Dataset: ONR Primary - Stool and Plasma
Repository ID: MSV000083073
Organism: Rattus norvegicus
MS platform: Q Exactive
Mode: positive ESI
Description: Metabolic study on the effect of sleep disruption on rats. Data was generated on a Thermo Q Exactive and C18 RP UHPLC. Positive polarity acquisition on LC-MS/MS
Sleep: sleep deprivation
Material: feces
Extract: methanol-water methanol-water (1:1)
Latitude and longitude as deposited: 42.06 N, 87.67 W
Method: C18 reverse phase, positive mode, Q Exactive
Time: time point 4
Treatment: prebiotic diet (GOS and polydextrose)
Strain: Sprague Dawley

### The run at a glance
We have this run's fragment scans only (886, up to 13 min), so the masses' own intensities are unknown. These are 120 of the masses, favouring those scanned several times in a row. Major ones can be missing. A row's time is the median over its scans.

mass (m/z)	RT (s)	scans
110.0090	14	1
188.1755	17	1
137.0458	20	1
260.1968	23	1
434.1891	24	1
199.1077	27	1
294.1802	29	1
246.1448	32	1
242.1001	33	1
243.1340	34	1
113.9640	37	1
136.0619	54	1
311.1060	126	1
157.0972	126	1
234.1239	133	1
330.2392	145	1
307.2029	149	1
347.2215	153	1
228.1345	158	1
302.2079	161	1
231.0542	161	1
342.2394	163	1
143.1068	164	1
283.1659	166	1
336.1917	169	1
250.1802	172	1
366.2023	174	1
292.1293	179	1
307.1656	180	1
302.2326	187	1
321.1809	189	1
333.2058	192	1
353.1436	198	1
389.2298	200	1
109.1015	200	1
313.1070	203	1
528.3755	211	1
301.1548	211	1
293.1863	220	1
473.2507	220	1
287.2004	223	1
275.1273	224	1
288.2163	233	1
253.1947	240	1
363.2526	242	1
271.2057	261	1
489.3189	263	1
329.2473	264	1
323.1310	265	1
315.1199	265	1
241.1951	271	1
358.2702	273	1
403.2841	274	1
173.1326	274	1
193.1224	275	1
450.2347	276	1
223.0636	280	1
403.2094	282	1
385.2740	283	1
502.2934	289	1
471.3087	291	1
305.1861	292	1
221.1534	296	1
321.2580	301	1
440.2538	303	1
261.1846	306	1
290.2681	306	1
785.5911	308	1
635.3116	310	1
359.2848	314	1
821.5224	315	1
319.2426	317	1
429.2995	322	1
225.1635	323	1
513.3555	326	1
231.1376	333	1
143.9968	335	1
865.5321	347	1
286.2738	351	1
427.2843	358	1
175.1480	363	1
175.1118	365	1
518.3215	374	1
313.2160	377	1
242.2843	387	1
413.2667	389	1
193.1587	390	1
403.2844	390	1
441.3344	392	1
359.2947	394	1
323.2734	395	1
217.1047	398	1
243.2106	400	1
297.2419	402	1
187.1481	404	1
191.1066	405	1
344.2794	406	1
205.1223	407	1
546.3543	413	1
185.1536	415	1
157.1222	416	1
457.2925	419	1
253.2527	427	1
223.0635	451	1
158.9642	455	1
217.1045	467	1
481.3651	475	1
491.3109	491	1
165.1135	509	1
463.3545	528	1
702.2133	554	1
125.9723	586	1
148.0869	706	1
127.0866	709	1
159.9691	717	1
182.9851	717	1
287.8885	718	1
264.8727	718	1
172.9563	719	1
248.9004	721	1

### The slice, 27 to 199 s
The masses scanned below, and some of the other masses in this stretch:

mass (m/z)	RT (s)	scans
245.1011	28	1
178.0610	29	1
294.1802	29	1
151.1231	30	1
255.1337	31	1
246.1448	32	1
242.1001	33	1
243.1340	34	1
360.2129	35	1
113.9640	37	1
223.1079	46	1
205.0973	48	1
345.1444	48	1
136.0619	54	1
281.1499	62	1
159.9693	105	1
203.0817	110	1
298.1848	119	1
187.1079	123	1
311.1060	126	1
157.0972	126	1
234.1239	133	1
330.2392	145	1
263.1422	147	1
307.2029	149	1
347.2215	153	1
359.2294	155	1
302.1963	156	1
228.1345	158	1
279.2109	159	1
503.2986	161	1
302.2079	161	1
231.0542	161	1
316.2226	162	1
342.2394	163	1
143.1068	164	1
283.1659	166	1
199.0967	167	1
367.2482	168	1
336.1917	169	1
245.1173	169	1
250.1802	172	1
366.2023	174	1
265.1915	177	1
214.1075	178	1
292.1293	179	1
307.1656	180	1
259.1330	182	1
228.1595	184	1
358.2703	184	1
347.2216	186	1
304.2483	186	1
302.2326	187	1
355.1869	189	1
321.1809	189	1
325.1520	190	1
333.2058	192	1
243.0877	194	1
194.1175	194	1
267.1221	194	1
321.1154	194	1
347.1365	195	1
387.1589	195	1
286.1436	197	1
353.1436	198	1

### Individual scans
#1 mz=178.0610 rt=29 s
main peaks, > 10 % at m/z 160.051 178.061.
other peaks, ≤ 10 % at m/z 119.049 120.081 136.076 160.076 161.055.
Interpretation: Composition C8H8N3O2+; not identified further. A better scan would help confirm this. Estimated probability 0.97.
Fragment ions:
178.061 = precursor
160.051 = C8H6N3O+ (loss of H2O)

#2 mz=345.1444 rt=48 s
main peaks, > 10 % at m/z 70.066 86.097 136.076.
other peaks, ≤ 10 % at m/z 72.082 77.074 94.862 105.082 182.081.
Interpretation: Likely Tyr-Tyr, NC(Cc1ccc(O)cc1)C(=O)NC(Cc1ccc(O)cc1)C(=O)O or a close isomer (C18H20N2O5, [M+H]+). Estimated probability 0.89. Class: Carboxylic acids and derivatives.
Fragment ions:
182.081 = C9H12NO3+ (loss of C9H9NO2)
136.076 = C8H10NO+
86.097 = C5H12N+
72.082 = C4H10N+
70.066 = C4H8N+

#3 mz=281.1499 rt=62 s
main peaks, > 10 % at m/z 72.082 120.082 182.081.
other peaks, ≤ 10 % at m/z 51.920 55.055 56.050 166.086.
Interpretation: Likely Val-Tyr, CC(C)C(N)C(=O)NC(Cc1ccc(O)cc1)C(=O)O or a close isomer (C14H20N2O4, [M+H]+). Estimated probability 0.84. Class: Carboxylic acids and derivatives.
Fragment ions:
182.081 = C9H12NO3+ (loss of C5H9NO)
166.086 = C9H12NO2+ (loss of C5H9NO2)
120.082 = C8H10N+ (loss of C6H11NO4)
72.082 = C4H10N+
56.050 = C3H6N+
55.055 = C4H7+

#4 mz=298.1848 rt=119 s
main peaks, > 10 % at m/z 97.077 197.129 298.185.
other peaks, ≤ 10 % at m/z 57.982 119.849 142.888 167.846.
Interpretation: Tentative composition C15H25N2O4+. The selected precursor is its M+1 isotope peak. Estimated probability 0.73.

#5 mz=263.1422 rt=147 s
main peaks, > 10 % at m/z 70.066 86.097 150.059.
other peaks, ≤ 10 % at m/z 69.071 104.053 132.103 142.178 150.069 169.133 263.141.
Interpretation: Likely formula C11H22N2O3S ([M+H]+, ion C11H23N2O3S+). Estimated probability 0.93. Class: Carboxylic acids and derivatives.
Fragment ions:
263.141 = precursor
150.059 = C5H12NO2S+ (loss of C6H11NO)
104.053 = C4H10NS+ (loss of C7H13NO3)
86.097 = C5H12N+ (loss of C6H11NO3S)
70.066 = C4H8N+ (loss of C7H15NO3S)
69.071 = C5H9+ (loss of C6H14N2O3S)
Chance of each structure for C11H22N2O3S [M+H]+:
Leu-met, CSCCC(NC(=O)C(N)CC(C)C)C(=O)O 0.17
H-Ile-Met-OH, CCC(C)C(N)C(=O)NC(CCSC)C(=O)O 0.07
other 0.76

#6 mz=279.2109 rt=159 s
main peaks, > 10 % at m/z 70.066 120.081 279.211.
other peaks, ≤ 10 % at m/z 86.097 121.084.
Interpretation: By mass alone: 86.097 C5H12N+, 70.066 C4H8N+. Formula: undetermined. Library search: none.

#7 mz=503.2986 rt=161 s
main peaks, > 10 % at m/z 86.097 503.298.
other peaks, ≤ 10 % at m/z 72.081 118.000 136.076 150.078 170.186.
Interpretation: By mass alone: 150.078 C6H8N5+, 136.076 C8H10NO+, 86.097 C5H12N+, 72.081 C4H10N+. Commonly read as 136.076 (tyrosine immonium), 86.097 (leucine or isoleucine immonium), though other structures fit. Formula: undetermined. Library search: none.

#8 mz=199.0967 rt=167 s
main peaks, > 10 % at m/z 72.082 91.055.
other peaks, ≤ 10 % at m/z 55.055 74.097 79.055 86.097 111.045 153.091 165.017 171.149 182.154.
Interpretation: Composition C10H15O4+; not identified further. A better scan would help confirm this. Much of the strong signal is not assigned to this ion.

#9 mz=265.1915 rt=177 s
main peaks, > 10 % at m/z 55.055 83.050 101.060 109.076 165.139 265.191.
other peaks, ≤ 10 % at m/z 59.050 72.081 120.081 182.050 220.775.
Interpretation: Tentative composition C15H25N2O2+. Estimated probability 0.63.
Fragment ions:
265.191 = precursor
165.139 = C10H17N2+ (loss of C5H8O2)
120.081 = C8H10N+ (loss of C7H15NO2)
109.076 = C6H9N2+ (loss of C9H16O2)
101.060 = C5H9O2+ (loss of C10H16N2)
83.050 = C5H7O+ (loss of C10H18N2O)
72.081 = C4H10N+ (loss of C11H15NO2)
59.050 = C3H7O+
55.055 = C4H7+

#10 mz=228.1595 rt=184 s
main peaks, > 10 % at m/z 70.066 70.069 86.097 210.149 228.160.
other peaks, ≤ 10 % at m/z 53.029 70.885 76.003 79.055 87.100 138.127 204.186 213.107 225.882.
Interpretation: Tentative composition C12H22NO3+. Estimated probability 0.76.
Fragment ions:
228.160 = precursor
210.149 = C12H20NO2+ (loss of H2O)
138.127 = C9H16N+ (loss of C3H6O3)
86.097 = C5H12N+ (loss of C7H10O3)
79.055 = C6H7+ (loss of C6H15NO3)
76.003 = CH2NO3+ (loss of C11H20)
70.066 = C4H8N+ (loss of C8H14O3)

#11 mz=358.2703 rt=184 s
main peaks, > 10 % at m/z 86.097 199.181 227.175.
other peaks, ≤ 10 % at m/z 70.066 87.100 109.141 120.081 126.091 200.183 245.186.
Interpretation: Likely formula C18H35N3O4 ([M+H]+, ion C18H36N3O4+). Estimated probability 0.99.
Fragment ions:
227.175 = C12H23N2O2+ (loss of C6H13NO2)
199.181 = C11H23N2O+ (loss of C7H13NO3)
126.091 = C7H12NO+
86.097 = C5H12N+
Chance of each structure for C18H35N3O4 [M+H]+:
Leu-leu-leu, CC(C)CC(N)C(=O)NC(CC(C)C)C(=O)NC(CC(C)C)C(=O)O 0.15
Ile-Ile-Ile, CCC(C)C(N)C(=O)NC(C(=O)NC(C(=O)O)C(C)CC)C(C)CC 0.04
other 0.81

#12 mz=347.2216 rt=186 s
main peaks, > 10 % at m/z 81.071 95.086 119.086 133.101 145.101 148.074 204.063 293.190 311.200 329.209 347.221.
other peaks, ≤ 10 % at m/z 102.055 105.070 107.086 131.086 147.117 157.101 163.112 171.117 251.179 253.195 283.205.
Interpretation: Likely formula C21H30O4 ([M+H]+, ion C21H31O4+).

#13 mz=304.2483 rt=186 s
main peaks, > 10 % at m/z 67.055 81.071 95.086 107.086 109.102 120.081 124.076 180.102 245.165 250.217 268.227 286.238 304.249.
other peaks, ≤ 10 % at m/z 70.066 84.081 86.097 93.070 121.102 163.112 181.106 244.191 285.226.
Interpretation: Likely formula C16H33NO4 ([M+H]+, ion C16H34NO4+). Estimated probability 0.93.
Fragment ions:
304.249 = precursor
286.238 = C16H32NO3+ (loss of H2O)
268.227 = C16H30NO2+ (loss of 2 H2O)
250.217 = C16H28NO+ (loss of 3 H2O)
244.191 = C13H26NO3+ (loss of C3H8O)
163.112 = C11H15O+
124.076 = C7H10NO+
121.102 = C9H13+
120.081 = C8H10N+
109.102 = C8H13+
107.086 = C8H11+
95.086 = C7H11+
93.070 = C7H9+
86.097 = C5H12N+
84.081 = C5H10N+
81.071 = C6H9+
70.066 = C4H8N+
67.055 = C5H7+

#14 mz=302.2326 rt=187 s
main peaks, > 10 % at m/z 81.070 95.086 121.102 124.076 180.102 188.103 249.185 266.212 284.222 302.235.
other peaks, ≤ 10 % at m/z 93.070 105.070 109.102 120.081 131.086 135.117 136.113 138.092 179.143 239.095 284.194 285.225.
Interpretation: Likely formula C16H31NO4 ([M+H]+, ion C16H32NO4+). Estimated probability 0.71.
Fragment ions:
302.235 = precursor
284.222 = C16H30NO3+ (loss of H2O)
266.212 = C16H28NO2+ (loss of 2 H2O)
249.185 = C16H25O2+ (loss of 2 H2O + NH3)
138.092 = C8H12NO+
136.113 = C9H14N+
135.117 = C10H15+
131.086 = C10H11+
124.076 = C7H10NO+
121.102 = C9H13+
120.081 = C8H10N+
109.102 = C8H13+ (loss of C8H19NO4)
105.070 = C8H9+
95.086 = C7H11+
93.070 = C7H9+
81.070 = C6H9+
Chance of each structure for C16H31NO4 [M+H]+:
CC1NC(CCCCCCCC(O)CC(=O)O)CCC1O (in silico) 0.17
other 0.83

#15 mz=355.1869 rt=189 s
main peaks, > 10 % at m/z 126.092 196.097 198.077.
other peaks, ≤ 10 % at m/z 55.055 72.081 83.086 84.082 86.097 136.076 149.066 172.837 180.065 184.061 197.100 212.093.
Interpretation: By mass alone: 126.092 C7H12NO+, 83.086 C6H11+. Ranked ion formulas (unconfirmed): C17H27N2O6+, score 0.22. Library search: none.

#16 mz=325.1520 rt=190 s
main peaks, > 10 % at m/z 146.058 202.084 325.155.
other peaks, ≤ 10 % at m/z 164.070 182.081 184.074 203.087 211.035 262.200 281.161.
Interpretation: Likely formula C17H22N2O3 ([M+Na]+, ion C17H22N2NaO3+). Estimated probability 0.72.
Fragment ions:
325.155 = precursor
202.084 = C10H13NNaO2+ (loss of C7H9NO)
164.070 = C9H10NO2+ (loss of C8H12NNaO)
146.058 = C7H9NNaO+ (loss of C10H13NO2)

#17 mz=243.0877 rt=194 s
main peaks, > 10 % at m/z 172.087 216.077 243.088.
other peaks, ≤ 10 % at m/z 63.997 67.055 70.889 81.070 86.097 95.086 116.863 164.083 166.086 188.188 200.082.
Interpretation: Likely lumichrome, Cc1cc2nc3[nH]c(=O)[nH]c(=O)c3nc2cc1C or a close isomer (C12H10N4O2, [M+H]+). Estimated probability 0.84. Class: Pteridines and derivatives.
Fragment ions:
243.088 = precursor
216.077 = C11H10N3O2+ (loss of HCN)
200.082 = C11H10N3O+ (loss of HNCO)
172.087 = C10H10N3+ (loss of C2HNO2)
67.055 = C5H7+ (loss of C7H4N4O2)
Chance of each structure for C12H10N4O2 [M+H]+:
lumichrome, Cc1cc2nc3[nH]c(=O)[nH]c(=O)c3nc2cc1C 0.45
9,10-dimethylbenzo[g]pteridine-2,4-dione, Cc1cccc2nc3c(=O)[nH]c(=O)nc-3n(C)c12 0.04
other 0.51

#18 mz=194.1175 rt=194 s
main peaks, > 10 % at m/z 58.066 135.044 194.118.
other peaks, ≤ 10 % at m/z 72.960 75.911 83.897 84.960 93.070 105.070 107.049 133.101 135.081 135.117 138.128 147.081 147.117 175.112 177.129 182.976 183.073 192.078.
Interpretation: [M]+ of C11H16NO2; best candidate, uncertain: (4-carboxyphenyl)methyl-trimethylazanium, C[N+](C)(C)Cc1ccc(C(=O)O)cc1. Estimated probability 0.54.
Fragment ions:
194.118 = precursor
138.128 = C9H16N+ (loss of C2O2)
135.117 = C10H15+ (loss of CHNO2)
135.081 = C9H11O+ (loss of C2H5NO)
135.044 = C8H7O2+ (loss of C3H9N)
133.101 = C10H13+ (loss of CH3NO2)
107.049 = C7H7O+ (loss of C4H9NO)
105.070 = C8H9+ (loss of C3H7NO2)
58.066 = C3H8N+ (loss of C8H8O2)
Chance of each structure for C11H16NO2 [M]+:
(4-carboxyphenyl)methyl-trimethylazanium, C[N+](C)(C)Cc1ccc(C(=O)O)cc1 0.54
(3-carboxyphenyl)methyl-trimethylazanium, C[N+](C)(C)Cc1cccc(C(=O)O)c1 0.06
other 0.40

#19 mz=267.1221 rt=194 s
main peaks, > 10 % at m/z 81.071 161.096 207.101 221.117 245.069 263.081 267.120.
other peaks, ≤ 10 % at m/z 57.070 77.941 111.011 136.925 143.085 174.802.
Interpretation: Likely formula C14H18O5 ([M+H]+, ion C14H19O5+). Estimated probability 0.87.
Fragment ions:
221.117 = C13H17O3+ (loss of CH2O2)
207.101 = C12H15O3+ (loss of C2H4O2)
161.096 = C11H13O+ (loss of C3H6O4)
143.085 = C11H11+ (loss of C3H8O5)
81.071 = C6H9+ (loss of C8H10O5)
57.070 = C4H9+
Chance of each structure for C14H18O5 [M+H]+:
Cc1c(C=CCCC(=O)O)oc(CCC(=O)O)c1C (in silico) 0.17
other 0.83

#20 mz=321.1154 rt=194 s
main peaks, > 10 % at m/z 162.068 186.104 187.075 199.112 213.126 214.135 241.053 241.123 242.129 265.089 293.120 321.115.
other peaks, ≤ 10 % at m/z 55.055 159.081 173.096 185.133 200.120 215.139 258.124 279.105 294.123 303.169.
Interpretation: Neutral losses: CO to 293.120. Ranked ion formulas (unconfirmed): C17H21O4S+, score 0.53. If right, neutral C17H20O4S, [M+H]+. If C17H21O4S+: assigned ions: 293.120 C16H21O3S+, 279.105 C15H19O3S+, 265.089 C14H17O3S+, 241.123 C16H17O2+, 241.053 C11H13O4S+, 199.112 C14H15O+, 187.075 C12H11O2+, 185.133 C14H17+, 173.096 C12H13O+, 159.081 C11H11O+, 55.055 C4H7+. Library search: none.

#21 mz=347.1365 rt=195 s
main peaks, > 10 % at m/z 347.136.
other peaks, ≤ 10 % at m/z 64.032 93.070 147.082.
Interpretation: Tentative composition C19H20N2NaO3+. Estimated probability 0.54.
Fragment ions:
347.136 = precursor
93.070 = C7H9+
64.032 = C5H4+•

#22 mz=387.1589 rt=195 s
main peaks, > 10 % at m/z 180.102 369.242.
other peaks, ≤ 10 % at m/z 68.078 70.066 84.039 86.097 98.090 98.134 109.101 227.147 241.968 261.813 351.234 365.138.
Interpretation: Tentative composition C17H27N2O6S+. A better scan would help confirm this. Estimated probability 0.80.
Fragment ions:
227.147 = C13H23OS+ (loss of C4H4N2O5)
180.102 = C10H14NO2+
109.101 = C8H13+
86.097 = C5H12N+
70.066 = C4H8N+

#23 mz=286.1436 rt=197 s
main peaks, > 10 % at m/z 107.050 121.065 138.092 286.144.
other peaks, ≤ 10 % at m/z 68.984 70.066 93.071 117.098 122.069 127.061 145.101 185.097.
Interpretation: [M+H]+ of C17H19NO3, probably 3-(4-hydroxyphenyl)-N-[2-(4-hydroxyphenyl)ethyl]propanamide, O=C(CCc1ccc(O)cc1)NCCc1ccc(O)cc1. Estimated probability 0.72. Class: Phenols.
Fragment ions:
286.144 = precursor
138.092 = C8H12NO+ from *NCCc1ccc(O)cc1
121.065 = C8H9O+ from *CCc1ccc(O)cc1
107.050 = C7H7O+ hydroxybenzyl
Chance of each structure for C17H19NO3 [M+H]+:
3-(4-hydroxyphenyl)-N-[2-(4-hydroxyphenyl)ethyl]propanamide, O=C(CCc1ccc(O)cc1)NCCc1ccc(O)cc1 0.72
other 0.28

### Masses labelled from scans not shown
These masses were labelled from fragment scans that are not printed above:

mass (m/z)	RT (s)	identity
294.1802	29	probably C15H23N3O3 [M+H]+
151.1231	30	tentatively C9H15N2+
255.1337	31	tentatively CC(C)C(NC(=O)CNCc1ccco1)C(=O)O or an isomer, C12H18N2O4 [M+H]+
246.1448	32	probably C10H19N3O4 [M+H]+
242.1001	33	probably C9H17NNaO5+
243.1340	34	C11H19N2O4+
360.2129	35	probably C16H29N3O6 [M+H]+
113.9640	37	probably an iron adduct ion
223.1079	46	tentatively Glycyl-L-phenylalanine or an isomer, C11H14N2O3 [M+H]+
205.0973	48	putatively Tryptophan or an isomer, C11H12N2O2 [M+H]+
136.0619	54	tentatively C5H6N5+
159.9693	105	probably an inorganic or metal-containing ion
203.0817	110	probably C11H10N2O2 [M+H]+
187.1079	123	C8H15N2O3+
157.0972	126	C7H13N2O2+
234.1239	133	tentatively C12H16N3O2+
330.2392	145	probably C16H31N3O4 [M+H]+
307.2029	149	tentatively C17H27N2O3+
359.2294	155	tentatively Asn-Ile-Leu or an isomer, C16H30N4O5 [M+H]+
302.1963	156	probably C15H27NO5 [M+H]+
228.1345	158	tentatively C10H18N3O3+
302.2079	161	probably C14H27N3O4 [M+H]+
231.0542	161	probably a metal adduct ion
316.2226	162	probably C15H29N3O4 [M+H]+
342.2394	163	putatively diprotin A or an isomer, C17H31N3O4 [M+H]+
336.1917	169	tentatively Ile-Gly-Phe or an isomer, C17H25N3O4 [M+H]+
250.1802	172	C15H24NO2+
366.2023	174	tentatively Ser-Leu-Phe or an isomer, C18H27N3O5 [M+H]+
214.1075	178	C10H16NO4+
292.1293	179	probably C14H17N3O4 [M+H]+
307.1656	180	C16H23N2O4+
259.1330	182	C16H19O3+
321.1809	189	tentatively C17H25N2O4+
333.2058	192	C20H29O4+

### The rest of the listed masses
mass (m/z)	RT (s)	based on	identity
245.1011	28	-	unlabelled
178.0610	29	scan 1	probably C8H8N3O2+
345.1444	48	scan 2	likely Tyr-Tyr or an isomer, C18H20N2O5 [M+H]+
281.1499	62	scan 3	likely Val-Tyr or an isomer, C14H20N2O4 [M+H]+
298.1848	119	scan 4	perhaps an isotope peak of C15H25N2O4+
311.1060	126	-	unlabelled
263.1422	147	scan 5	probably C11H22N2O3S [M+H]+
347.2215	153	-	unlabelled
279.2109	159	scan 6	unlabelled
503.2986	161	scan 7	unlabelled
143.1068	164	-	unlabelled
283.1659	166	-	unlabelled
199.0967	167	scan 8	probably C10H15O4+ (the spectrum may be mixed)
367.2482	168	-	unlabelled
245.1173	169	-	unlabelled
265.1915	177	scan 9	tentatively C15H25N2O2+
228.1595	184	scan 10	tentatively C12H22NO3+
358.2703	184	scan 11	probably C18H35N3O4 [M+H]+
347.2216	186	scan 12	probably C21H30O4 [M+H]+
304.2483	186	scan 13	probably C16H33NO4 [M+H]+
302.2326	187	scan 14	probably C16H31NO4 [M+H]+
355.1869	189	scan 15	unlabelled
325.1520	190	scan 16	probably C17H22N2O3 [M+Na]+
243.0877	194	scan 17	likely lumichrome or an isomer, C12H10N4O2 [M+H]+
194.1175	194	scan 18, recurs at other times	tentatively (4-carboxyphenyl)methyl-trimethylazanium, C11H16NO2 [M]+, usually a lab contaminant (perhaps background, or a peak's tail)
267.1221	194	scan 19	probably C14H18O5 [M+H]+
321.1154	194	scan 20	unlabelled
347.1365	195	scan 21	tentatively C19H20N2NaO3+
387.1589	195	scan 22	tentatively C17H27N2O6S+
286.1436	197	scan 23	likely 3-(4-hydroxyphenyl)-N-[2-(4-hydroxyphenyl)ethyl]propanamide, C17H19NO3 [M+H]+
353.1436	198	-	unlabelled